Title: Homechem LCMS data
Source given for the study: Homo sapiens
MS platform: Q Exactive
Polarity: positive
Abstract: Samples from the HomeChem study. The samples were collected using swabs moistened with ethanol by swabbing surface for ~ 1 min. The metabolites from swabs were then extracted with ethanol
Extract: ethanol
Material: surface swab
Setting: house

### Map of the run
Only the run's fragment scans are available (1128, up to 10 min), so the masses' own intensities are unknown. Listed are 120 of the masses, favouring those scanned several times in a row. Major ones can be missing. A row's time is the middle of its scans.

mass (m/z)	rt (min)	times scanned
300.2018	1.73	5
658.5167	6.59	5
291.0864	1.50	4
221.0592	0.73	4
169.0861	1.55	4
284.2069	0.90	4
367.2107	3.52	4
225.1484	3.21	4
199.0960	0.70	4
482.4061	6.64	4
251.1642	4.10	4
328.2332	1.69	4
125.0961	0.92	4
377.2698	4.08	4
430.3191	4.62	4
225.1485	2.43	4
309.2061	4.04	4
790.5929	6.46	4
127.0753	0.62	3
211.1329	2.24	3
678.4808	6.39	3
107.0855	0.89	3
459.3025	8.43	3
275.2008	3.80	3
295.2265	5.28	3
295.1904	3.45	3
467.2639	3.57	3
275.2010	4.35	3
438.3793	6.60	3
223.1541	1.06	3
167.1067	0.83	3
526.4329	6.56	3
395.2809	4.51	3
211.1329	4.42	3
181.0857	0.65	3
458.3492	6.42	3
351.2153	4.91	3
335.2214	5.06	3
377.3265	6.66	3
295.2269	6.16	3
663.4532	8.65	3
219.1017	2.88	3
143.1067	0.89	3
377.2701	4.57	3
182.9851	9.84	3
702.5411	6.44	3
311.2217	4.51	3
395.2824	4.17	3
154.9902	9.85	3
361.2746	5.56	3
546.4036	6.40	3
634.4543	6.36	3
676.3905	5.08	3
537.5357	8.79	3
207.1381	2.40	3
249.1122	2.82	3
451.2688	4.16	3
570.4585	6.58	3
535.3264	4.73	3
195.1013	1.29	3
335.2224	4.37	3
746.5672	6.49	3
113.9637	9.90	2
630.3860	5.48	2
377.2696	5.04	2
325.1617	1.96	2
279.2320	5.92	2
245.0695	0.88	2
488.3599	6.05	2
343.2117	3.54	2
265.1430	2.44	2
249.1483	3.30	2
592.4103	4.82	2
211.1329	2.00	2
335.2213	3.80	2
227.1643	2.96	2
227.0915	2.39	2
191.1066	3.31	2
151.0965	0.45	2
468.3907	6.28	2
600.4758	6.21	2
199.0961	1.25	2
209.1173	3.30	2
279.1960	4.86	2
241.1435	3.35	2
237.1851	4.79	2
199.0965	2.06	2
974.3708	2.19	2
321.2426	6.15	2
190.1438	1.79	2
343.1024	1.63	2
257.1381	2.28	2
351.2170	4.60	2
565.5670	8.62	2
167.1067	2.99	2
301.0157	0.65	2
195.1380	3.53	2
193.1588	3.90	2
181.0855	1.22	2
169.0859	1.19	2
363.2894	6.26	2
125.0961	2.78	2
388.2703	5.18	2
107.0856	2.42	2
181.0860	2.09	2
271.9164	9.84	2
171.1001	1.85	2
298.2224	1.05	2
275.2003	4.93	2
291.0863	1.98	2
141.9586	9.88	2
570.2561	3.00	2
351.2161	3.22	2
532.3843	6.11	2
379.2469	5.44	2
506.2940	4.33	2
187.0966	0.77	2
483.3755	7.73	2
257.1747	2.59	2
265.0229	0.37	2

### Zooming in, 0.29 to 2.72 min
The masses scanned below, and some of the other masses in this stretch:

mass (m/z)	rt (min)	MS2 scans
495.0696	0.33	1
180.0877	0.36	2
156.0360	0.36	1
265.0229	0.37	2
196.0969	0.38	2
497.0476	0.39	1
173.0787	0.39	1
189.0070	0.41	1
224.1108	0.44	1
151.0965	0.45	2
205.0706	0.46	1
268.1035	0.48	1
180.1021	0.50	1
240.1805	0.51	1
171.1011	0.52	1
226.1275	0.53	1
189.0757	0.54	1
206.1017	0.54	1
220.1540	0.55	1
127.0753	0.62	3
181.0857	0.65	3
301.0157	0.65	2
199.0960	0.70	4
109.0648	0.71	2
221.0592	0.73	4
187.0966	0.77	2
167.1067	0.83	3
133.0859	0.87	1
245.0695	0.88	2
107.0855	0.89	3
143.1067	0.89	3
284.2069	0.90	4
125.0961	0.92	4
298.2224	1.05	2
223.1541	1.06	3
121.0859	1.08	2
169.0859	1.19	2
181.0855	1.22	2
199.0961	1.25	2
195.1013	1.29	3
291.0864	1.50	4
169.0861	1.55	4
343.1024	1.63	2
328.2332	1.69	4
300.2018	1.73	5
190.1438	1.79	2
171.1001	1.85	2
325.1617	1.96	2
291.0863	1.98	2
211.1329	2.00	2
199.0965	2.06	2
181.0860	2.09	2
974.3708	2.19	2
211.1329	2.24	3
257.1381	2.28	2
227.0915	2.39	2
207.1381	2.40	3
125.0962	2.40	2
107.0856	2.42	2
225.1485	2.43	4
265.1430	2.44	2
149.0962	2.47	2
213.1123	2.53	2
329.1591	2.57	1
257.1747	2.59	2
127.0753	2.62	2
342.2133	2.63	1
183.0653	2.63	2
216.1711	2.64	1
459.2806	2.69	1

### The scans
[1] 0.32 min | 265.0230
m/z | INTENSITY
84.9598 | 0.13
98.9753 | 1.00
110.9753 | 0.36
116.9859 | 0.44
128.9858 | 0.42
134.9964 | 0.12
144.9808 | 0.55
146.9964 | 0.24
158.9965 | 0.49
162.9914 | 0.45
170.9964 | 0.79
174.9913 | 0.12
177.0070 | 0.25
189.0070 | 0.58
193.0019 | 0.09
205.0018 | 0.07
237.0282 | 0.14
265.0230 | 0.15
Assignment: Likely calcium adduct ion: CaC7H13O8+. Estimated probability 0.97.

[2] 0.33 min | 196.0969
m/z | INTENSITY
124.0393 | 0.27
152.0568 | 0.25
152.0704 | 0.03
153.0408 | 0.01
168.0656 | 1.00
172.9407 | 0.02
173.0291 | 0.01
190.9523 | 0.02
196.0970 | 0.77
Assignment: Ion C10H14NO3+, likely [M]+ of C10H14NO3; structure open. Estimated probability 0.84.
Annotated peaks:
124.0393 = C6H6NO2+ loss of C4H8O
168.0656 = C8H10NO3+ loss of C2H4
196.0970 = precursor
Chance of each structure for C10H14NO3 [M]+:
0.17 CCOC(=O)c1ccc[n+](CCO)c1 (in silico)
0.04 CCOC(=O)c1cc[n+](CCO)cc1 (in silico)
0.79 other

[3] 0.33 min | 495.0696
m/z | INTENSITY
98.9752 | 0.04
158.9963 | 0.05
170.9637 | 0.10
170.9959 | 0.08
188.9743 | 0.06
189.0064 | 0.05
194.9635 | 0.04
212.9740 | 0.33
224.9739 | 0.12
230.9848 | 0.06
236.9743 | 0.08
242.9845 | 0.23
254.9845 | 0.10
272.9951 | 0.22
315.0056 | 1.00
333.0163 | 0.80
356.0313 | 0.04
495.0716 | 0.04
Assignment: Mass differences fit C6H10O5 to 333.0163, C6H12O6 to 315.0056. No formula scored well. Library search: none.

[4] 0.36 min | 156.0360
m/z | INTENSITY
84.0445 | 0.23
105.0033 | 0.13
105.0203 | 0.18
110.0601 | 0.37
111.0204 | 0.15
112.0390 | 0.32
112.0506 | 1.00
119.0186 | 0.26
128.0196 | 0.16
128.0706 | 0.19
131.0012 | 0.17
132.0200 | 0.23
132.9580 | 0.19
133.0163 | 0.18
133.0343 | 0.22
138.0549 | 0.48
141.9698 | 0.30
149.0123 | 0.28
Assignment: Fragments with one fitting formula: 110.0601 C6H8NO+, 84.0445 C4H6NO+. No formula scored well. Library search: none.

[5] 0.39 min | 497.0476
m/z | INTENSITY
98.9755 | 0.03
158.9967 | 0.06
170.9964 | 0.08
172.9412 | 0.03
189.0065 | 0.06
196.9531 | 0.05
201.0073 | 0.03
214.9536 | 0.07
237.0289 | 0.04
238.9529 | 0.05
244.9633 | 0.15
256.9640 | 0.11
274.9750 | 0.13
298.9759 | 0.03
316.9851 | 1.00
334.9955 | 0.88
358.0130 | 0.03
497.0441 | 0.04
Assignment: Likely iron adduct ion: FeC18H21N2O11+. Estimated probability 0.63.

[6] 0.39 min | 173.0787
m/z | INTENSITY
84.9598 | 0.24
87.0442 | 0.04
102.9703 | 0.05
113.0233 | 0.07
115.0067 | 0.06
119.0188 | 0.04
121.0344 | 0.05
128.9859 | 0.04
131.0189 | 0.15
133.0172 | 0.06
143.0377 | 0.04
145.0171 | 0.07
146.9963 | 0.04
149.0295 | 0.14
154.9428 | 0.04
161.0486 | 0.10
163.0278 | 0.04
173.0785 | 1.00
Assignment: The ion is C6H14NaO4+. This ion alone may not settle the call.

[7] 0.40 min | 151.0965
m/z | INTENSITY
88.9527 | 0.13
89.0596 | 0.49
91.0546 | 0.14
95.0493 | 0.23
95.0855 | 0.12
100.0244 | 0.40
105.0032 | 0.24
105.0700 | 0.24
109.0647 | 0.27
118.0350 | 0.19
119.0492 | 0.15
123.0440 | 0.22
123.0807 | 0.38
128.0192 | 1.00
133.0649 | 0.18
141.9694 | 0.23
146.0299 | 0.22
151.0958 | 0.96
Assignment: The ion is C6H15O4+.

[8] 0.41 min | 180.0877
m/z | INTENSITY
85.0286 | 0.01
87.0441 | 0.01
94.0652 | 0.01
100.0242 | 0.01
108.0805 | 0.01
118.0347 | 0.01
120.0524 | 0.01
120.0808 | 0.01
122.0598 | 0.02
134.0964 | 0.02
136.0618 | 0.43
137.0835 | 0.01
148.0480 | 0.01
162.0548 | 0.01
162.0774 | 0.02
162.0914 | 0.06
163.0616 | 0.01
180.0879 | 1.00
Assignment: Ion formula probably C7H10N5O+. Estimated probability 0.61.
Annotated peaks:
136.0618 = C5H6N5+ loss of C2H4O
162.0774 = C7H8N5+ loss of H2O
180.0879 = precursor
Chance of each structure for C7H9N5O [M+H]+:
0.29 2-(6-aminopurin-9-yl)ethanol, Nc1ncnc2c1ncn2CCO
0.11 2-(6-imino-7H-purin-1-yl)ethanol, N=c1c2[nH]cnc2ncn1CCO
0.60 other

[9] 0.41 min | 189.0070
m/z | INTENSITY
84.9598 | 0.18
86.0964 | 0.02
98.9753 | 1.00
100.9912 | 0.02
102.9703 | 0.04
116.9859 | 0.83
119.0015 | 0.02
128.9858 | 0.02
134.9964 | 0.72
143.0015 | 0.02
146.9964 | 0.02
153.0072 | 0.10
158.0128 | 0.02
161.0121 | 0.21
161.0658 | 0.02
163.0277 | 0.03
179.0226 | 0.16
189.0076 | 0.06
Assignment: Likely calcium adduct ion: CaC5H9O5+. Estimated probability 0.92.

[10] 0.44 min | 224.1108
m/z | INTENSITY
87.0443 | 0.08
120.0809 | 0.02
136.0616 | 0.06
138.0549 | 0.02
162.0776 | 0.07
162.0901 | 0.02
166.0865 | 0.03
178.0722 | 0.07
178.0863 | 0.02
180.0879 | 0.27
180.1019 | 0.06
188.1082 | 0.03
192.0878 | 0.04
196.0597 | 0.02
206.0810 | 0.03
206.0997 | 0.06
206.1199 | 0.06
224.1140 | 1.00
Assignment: Mass differences fit H2O to 206.0997. Fragments with one fitting formula: 120.0809 C8H10N+. No formula scored well. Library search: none.

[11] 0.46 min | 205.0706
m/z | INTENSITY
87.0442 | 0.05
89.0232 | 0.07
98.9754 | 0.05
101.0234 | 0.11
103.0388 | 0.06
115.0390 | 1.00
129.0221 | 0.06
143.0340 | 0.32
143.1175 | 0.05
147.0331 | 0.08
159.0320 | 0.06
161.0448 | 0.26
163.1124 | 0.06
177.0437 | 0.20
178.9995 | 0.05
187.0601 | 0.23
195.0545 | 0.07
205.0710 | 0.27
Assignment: The ion is C8H13O6+. Estimated probability 1.00.
Annotated peaks:
87.0442 = C4H7O2+
89.0232 = C3H5O3+
101.0234 = C4H5O3+
103.0388 = C4H7O3+
115.0390 = C5H7O3+ loss of C3H6O3
143.0340 = C6H7O4+ loss of C2H6O2
161.0448 = C6H9O5+ loss of C2H4O
187.0601 = C8H11O5+ loss of H2O
205.0710 = precursor

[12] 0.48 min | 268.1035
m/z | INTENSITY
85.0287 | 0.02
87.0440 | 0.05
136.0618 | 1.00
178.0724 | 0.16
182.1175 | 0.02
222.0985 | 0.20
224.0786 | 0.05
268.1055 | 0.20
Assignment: [M+H]+ of C10H13N5O4; best candidate, uncertain: Adenosine, Nc1ncnc2c1ncn2C1OC(CO)C(O)C1O. Estimated probability 0.68. Likely class: Imidazopyrimidines.
Annotated peaks:
87.0440 = C4H7O2+
136.0618 = C5H6N5+
178.0724 = C7H8N5O+ loss of C3H6O3
222.0985 = C9H12N5O2+ loss of CH2O2
224.0786 = C8H10N5O3+ loss of C2H4O
268.1055 = precursor
Chance of each structure for C10H13N5O4 [M+H]+:
0.68 Adenosine, Nc1ncnc2c1ncn2C1OC(CO)C(O)C1O
0.32 other

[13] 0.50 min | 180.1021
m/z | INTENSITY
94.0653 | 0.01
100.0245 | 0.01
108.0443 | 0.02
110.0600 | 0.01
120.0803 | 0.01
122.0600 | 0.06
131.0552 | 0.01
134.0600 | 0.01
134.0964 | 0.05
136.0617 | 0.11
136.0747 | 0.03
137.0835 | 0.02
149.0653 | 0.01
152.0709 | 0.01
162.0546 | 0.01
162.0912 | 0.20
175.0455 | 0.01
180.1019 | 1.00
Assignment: Ion C10H14NO2+, likely [M+H]+ of C10H13NO2; structure open. Estimated probability 0.76.
Annotated peaks:
94.0653 = C6H8N+ loss of C4H6O2
108.0443 = C6H6NO+ loss of C4H8O
110.0600 = C6H8NO+ loss of C4H6O
120.0803 = C8H10N+ loss of C2H4O2
122.0600 = C7H8NO+ loss of C3H6O
134.0600 = C8H8NO+ loss of C2H6O
134.0964 = C9H12N+ loss of CH2O2
152.0709 = C8H10NO2+ loss of C2H4
162.0912 = C10H12NO+ loss of H2O
180.1019 = precursor
Chance of each structure for C10H13NO2 [M+H]+:
0.06 Maltoxazine, O=C1CCC2=C1N1CCCC1OC2
0.04 CC(O)=C1CC(=O)C2=C1CCCN2
0.90 other

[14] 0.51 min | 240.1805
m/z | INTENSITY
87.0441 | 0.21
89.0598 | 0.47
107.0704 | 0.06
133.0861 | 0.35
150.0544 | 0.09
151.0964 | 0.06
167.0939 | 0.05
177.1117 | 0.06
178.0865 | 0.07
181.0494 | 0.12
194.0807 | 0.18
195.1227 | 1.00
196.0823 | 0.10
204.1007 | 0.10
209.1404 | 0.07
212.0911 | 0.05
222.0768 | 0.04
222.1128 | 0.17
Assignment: [M+NH4]+ of C10H22O5, probably 3,6,9,12-Tetraoxatetradecan-1-ol, CCOCCOCCOCCOCCO. Estimated probability 0.72. Likely class: Organooxygen compounds. This scan alone may not settle the call.
Annotated peaks:
87.0441 = C4H7O2+
89.0598 = C4H9O2+
107.0704 = C4H11O3+
151.0964 = C6H15O4+ loss of C4H11NO
177.1117 = C8H17O4+
195.1227 = C8H19O5+ loss of C2H7N
Chance of each structure for C10H22O5 [M+NH4]+:
0.72 3,6,9,12-Tetraoxatetradecan-1-ol, CCOCCOCCOCCOCCO
0.28 other

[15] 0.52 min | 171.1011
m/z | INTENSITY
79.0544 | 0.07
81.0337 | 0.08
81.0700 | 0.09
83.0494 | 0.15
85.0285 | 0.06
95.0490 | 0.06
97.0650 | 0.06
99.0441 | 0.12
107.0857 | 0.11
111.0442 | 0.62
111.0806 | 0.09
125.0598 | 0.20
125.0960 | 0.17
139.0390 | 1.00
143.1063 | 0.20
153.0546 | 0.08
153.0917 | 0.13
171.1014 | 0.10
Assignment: Ion C9H15O3+, likely [M+H]+ of C9H14O3; structure open. Estimated probability 0.81.
Annotated peaks:
79.0544 = C6H7+ loss of C3H8O3
81.0337 = C5H5O+ loss of C4H10O2
81.0700 = C6H9+ loss of C3H6O3
83.0494 = C5H7O+ loss of C4H8O2
85.0285 = C4H5O2+ loss of C5H10O
95.0490 = C6H7O+ loss of C3H8O2
97.0650 = C6H9O+ loss of C3H6O2
99.0441 = C5H7O2+ loss of C4H8O
107.0857 = C8H11+ loss of CH2O2 + H2O
111.0442 = C6H7O2+ loss of C3H8O
111.0806 = C7H11O+ loss of C2H4O2
125.0598 = C7H9O2+ loss of C2H6O
125.0960 = C8H13O+ loss of CH2O2
143.1063 = C8H15O2+ loss of CO
153.0917 = C9H13O2+ loss of H2O
171.1014 = precursor

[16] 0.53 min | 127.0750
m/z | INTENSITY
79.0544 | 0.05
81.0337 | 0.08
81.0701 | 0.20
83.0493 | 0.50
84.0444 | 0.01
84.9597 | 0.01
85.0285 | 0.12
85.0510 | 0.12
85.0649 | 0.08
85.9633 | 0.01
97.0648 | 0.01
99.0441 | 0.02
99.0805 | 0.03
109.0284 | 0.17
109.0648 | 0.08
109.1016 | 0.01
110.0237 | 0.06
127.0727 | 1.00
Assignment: Mass differences fit C2H2O to 85.0649, C3H6 to 85.0285, CH2O2 to 81.0701, C2H6O to 81.0337. Fragments with one fitting formula: 109.0648 C7H9O+, 99.0805 C6H11O+, 85.0649 C5H9O+, 85.0285 C4H5O2+, 83.0493 C5H7O+, 81.0701 C6H9+, 81.0337 C5H5O+, 79.0544 C6H7+. No formula scored well. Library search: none.

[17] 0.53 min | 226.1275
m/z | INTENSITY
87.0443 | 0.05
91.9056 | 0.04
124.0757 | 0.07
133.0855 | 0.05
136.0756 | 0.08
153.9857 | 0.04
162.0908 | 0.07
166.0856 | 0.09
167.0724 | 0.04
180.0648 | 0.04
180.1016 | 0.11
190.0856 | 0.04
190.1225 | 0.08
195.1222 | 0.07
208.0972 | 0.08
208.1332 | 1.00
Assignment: Fragments with one fitting formula: 136.0756 C8H10NO+, 124.0757 C7H10NO+. No formula scored well. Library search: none.

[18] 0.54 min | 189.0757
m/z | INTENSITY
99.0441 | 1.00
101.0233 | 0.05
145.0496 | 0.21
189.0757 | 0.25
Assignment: Ion formula probably C8H13O5+. Estimated probability 0.76.
Annotated peaks:
99.0441 = C5H7O2+ loss of C3H6O3
101.0233 = C4H5O3+ loss of C4H8O2
145.0496 = C6H9O4+ loss of C2H4O
189.0757 = precursor

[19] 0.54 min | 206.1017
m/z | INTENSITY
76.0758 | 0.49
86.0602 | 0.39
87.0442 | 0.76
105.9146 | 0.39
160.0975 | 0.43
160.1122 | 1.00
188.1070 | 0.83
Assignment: Ion formula probably C8H16NO5+. This scan alone may not settle the call.

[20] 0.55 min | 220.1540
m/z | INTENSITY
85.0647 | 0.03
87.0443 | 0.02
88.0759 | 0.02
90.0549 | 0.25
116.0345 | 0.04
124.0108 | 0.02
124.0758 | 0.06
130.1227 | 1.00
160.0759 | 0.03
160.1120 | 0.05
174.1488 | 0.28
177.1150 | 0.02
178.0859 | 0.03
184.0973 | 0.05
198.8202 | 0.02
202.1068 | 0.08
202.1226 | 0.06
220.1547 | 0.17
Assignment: Ion C10H22NO4+, likely [M+H]+ of C10H21NO4; structure open. Estimated probability 0.85. Likely class: Carboxylic acids and derivatives.
Annotated peaks:
90.0549 = C3H8NO2+
116.0345 = C4H6NO3+
124.0758 = C7H10NO+
130.1227 = C7H16NO+ loss of C3H6O3
174.1488 = C9H20NO2+ loss of CH2O2
220.1547 = precursor
Chance of each structure for C10H21NO4 [M+H]+:
0.13 CC(C)CC(C(=O)O)N(CCO)CCO (in silico)
0.04 CCC(C)C(C(=O)O)N(CCO)CCO (in silico)
0.83 other

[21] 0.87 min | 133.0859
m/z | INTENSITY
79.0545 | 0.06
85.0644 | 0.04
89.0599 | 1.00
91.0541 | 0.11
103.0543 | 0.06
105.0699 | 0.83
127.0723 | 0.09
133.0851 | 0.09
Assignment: The ion is C6H13O3+. May be an in-source fragment. Estimated probability 0.99.
Annotated peaks:
79.0545 = C6H7+ loss of 3 H2O
89.0599 = C4H9O2+ loss of C2H4O
133.0851 = precursor

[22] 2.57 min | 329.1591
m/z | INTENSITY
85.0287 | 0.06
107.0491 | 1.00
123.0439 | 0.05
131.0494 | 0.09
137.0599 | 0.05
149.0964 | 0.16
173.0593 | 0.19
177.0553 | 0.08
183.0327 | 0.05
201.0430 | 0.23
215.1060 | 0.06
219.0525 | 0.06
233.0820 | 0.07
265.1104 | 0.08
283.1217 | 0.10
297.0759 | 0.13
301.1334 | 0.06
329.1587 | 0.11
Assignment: Ion C16H25O7+, likely [M+H]+ of C16H24O7; structure open. Estimated probability 0.99.
Annotated peaks:
85.0287 = C4H5O2+
107.0491 = C7H7O+
123.0439 = C7H7O2+
131.0494 = C9H7O+
137.0599 = C8H9O2+
149.0964 = C10H13O+
173.0593 = C11H9O2+
177.0553 = C10H9O3+
215.1060 = C14H15O2+
329.1587 = precursor
Chance of each structure for C16H24O7 [M+H]+:
0.41 Rhododendrin, CC(CCc1ccc(O)cc1)OC1OC(CO)C(O)C(O)C1O
0.12 CC(O)CCc1ccc(OC2OC(CO)C(O)C(O)C2O)cc1
0.47 other

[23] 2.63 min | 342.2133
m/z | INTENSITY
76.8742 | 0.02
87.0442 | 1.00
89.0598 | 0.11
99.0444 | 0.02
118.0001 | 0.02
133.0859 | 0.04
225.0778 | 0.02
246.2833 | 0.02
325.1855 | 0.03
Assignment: Ion C14H32NO8+, likely [M+NH4]+ of C14H28O8; structure open. Estimated probability 0.97.
Annotated peaks:
87.0442 = C4H7O2+
89.0598 = C4H9O2+
133.0859 = C6H13O3+
Chance of each structure for C14H28O8 [M+NH4]+:
0.10 formylmethyl hexaethylene glycol, O=CCOCCOCCOCCOCCOCCOCCO
0.03 CC(=O)OCCOCCOCCOCCOCCOCCO (in silico)
0.87 other

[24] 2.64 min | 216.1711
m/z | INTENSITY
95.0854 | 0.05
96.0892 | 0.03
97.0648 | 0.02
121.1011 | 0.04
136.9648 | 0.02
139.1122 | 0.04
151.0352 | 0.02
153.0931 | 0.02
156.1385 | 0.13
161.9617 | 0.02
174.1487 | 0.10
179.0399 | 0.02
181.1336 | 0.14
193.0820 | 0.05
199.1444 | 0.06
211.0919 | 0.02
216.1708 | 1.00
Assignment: [M+H]+ of C10H21N3O2; best candidate, uncertain: 9-(diaminomethylideneamino)nonanoic acid, NC(N)=NCCCCCCCCC(=O)O. Estimated probability 0.52.
Annotated peaks:
95.0854 = C7H11+
97.0648 = C6H9O+
121.1011 = C9H13+
139.1122 = C9H15O+ loss of CH7N3O
156.1385 = C9H18NO+ loss of CH4N2O
174.1487 = C9H20NO2+ loss of CH2N2
181.1336 = C10H17N2O+ loss of H2O + NH3
199.1444 = C10H19N2O2+ loss of NH3
216.1708 = precursor
Chance of each structure for C10H21N3O2 [M+H]+:
0.52 9-(diaminomethylideneamino)nonanoic acid, NC(N)=NCCCCCCCCC(=O)O
0.48 other

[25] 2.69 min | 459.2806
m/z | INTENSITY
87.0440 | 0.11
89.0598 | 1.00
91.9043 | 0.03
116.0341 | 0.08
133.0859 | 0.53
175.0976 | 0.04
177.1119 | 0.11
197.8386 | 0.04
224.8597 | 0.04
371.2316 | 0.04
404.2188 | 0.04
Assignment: [M+H]+ of C20H42O11, probably decaethylene glycol, OCCOCCOCCOCCOCCOCCOCCOCCOCCOCCO. Estimated probability 0.90. Likely class: Organooxygen compounds.
Annotated peaks:
87.0440 = C4H7O2+
89.0598 = C4H9O2+
133.0859 = C6H13O3+
177.1119 = C8H17O4+
Chance of each structure for C20H42O11 [M+H]+:
0.90 decaethylene glycol, OCCOCCOCCOCCOCCOCCOCCOCCOCCOCCO
0.10 other

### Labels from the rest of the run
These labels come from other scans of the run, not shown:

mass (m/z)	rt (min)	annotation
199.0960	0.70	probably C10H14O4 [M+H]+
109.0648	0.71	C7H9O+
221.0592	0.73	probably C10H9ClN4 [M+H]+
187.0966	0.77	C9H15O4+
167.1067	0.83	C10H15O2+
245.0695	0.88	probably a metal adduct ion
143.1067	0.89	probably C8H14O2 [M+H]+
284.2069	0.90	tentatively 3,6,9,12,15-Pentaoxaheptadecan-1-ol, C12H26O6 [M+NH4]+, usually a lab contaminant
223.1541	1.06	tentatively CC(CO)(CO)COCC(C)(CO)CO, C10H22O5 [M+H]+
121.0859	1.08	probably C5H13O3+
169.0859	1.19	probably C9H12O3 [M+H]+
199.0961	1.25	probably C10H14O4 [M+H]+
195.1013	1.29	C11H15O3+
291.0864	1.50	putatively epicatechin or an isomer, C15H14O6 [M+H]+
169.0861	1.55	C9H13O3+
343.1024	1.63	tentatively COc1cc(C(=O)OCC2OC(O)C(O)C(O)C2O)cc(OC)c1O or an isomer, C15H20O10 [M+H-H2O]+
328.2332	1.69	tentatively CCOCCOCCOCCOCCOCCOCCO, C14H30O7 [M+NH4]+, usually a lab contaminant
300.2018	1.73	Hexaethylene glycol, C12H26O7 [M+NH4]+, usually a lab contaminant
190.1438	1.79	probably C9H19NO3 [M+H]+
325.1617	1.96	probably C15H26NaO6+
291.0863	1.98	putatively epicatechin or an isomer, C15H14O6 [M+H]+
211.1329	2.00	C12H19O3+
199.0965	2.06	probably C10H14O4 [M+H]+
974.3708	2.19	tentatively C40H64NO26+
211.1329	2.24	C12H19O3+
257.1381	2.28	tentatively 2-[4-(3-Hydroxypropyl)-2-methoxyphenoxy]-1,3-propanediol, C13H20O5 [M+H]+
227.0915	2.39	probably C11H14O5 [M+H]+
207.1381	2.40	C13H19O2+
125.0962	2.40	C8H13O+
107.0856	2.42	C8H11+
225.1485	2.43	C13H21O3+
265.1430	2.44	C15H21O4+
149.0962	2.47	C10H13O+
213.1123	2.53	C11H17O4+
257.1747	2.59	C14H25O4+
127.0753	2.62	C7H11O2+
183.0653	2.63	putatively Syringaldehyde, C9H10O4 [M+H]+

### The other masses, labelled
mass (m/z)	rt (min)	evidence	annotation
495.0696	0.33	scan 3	unlabelled
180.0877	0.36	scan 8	tentatively C7H10N5O+
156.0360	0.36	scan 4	unlabelled
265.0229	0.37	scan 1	probably a calcium adduct ion
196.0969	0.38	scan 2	probably C10H14NO3 [M]+
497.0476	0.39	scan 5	probably an iron adduct ion
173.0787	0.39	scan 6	probably C6H14NaO4+
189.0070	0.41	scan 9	probably a calcium adduct ion
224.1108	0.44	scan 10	unlabelled
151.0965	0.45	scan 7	probably C6H15O4+
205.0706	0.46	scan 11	C8H13O6+
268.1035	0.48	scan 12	tentatively Adenosine, C10H13N5O4 [M+H]+
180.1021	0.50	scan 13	probably C10H13NO2 [M+H]+
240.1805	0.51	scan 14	likely 3,6,9,12-Tetraoxatetradecan-1-ol, C10H22O5 [M+NH4]+, usually a lab contaminant
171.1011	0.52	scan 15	probably C9H14O3 [M+H]+
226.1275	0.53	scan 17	unlabelled
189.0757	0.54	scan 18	tentatively C8H13O5+
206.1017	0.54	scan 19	tentatively C8H16NO5+
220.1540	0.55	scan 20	probably C10H21NO4 [M+H]+
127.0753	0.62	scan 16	unlabelled
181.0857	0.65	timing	probably [M+H-H2O]+ of the molecule that gives 199.0960 (C10H14O4)
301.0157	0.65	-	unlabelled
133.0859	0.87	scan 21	C6H13O3+
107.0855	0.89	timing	probably [M+H-2H2O]+ of the molecule that gives 143.1067 (C8H14O2)
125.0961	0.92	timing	probably [M+H-H2O]+ of the molecule that gives 143.1067 (C8H14O2)
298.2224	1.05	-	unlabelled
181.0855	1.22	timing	probably [M+H-H2O]+ of the molecule that gives 199.0961 (C10H14O4)
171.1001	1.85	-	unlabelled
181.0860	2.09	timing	probably [M+H-H2O]+ of the molecule that gives 199.0965 (C10H14O4)
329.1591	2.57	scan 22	probably C16H24O7 [M+H]+
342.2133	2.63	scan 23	probably C14H28O8 [M+NH4]+
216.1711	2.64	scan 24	tentatively 9-(diaminomethylideneamino)nonanoic acid, C10H21N3O2 [M+H]+
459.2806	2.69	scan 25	likely decaethylene glycol, C20H42O11 [M+H]+, usually a lab contaminant

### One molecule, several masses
- At 0.70 min, 2 masses probably come from one molecule, C10H14O4: 199.0960 [M+H]+ and 181.0857 [M+H-H2O]+.
- At 0.89 min, 3 masses probably come from one molecule, C8H14O2: 143.1067 [M+H]+, 125.0961 [M+H-H2O]+ and 107.0855 [M+H-2H2O]+.
- At 1.25 min, 2 masses probably come from one molecule, C10H14O4: 199.0961 [M+H]+ and 181.0855 [M+H-H2O]+.
- At 2.06 min, 2 masses probably come from one molecule, C10H14O4: 199.0965 [M+H]+ and 181.0860 [M+H-H2O]+.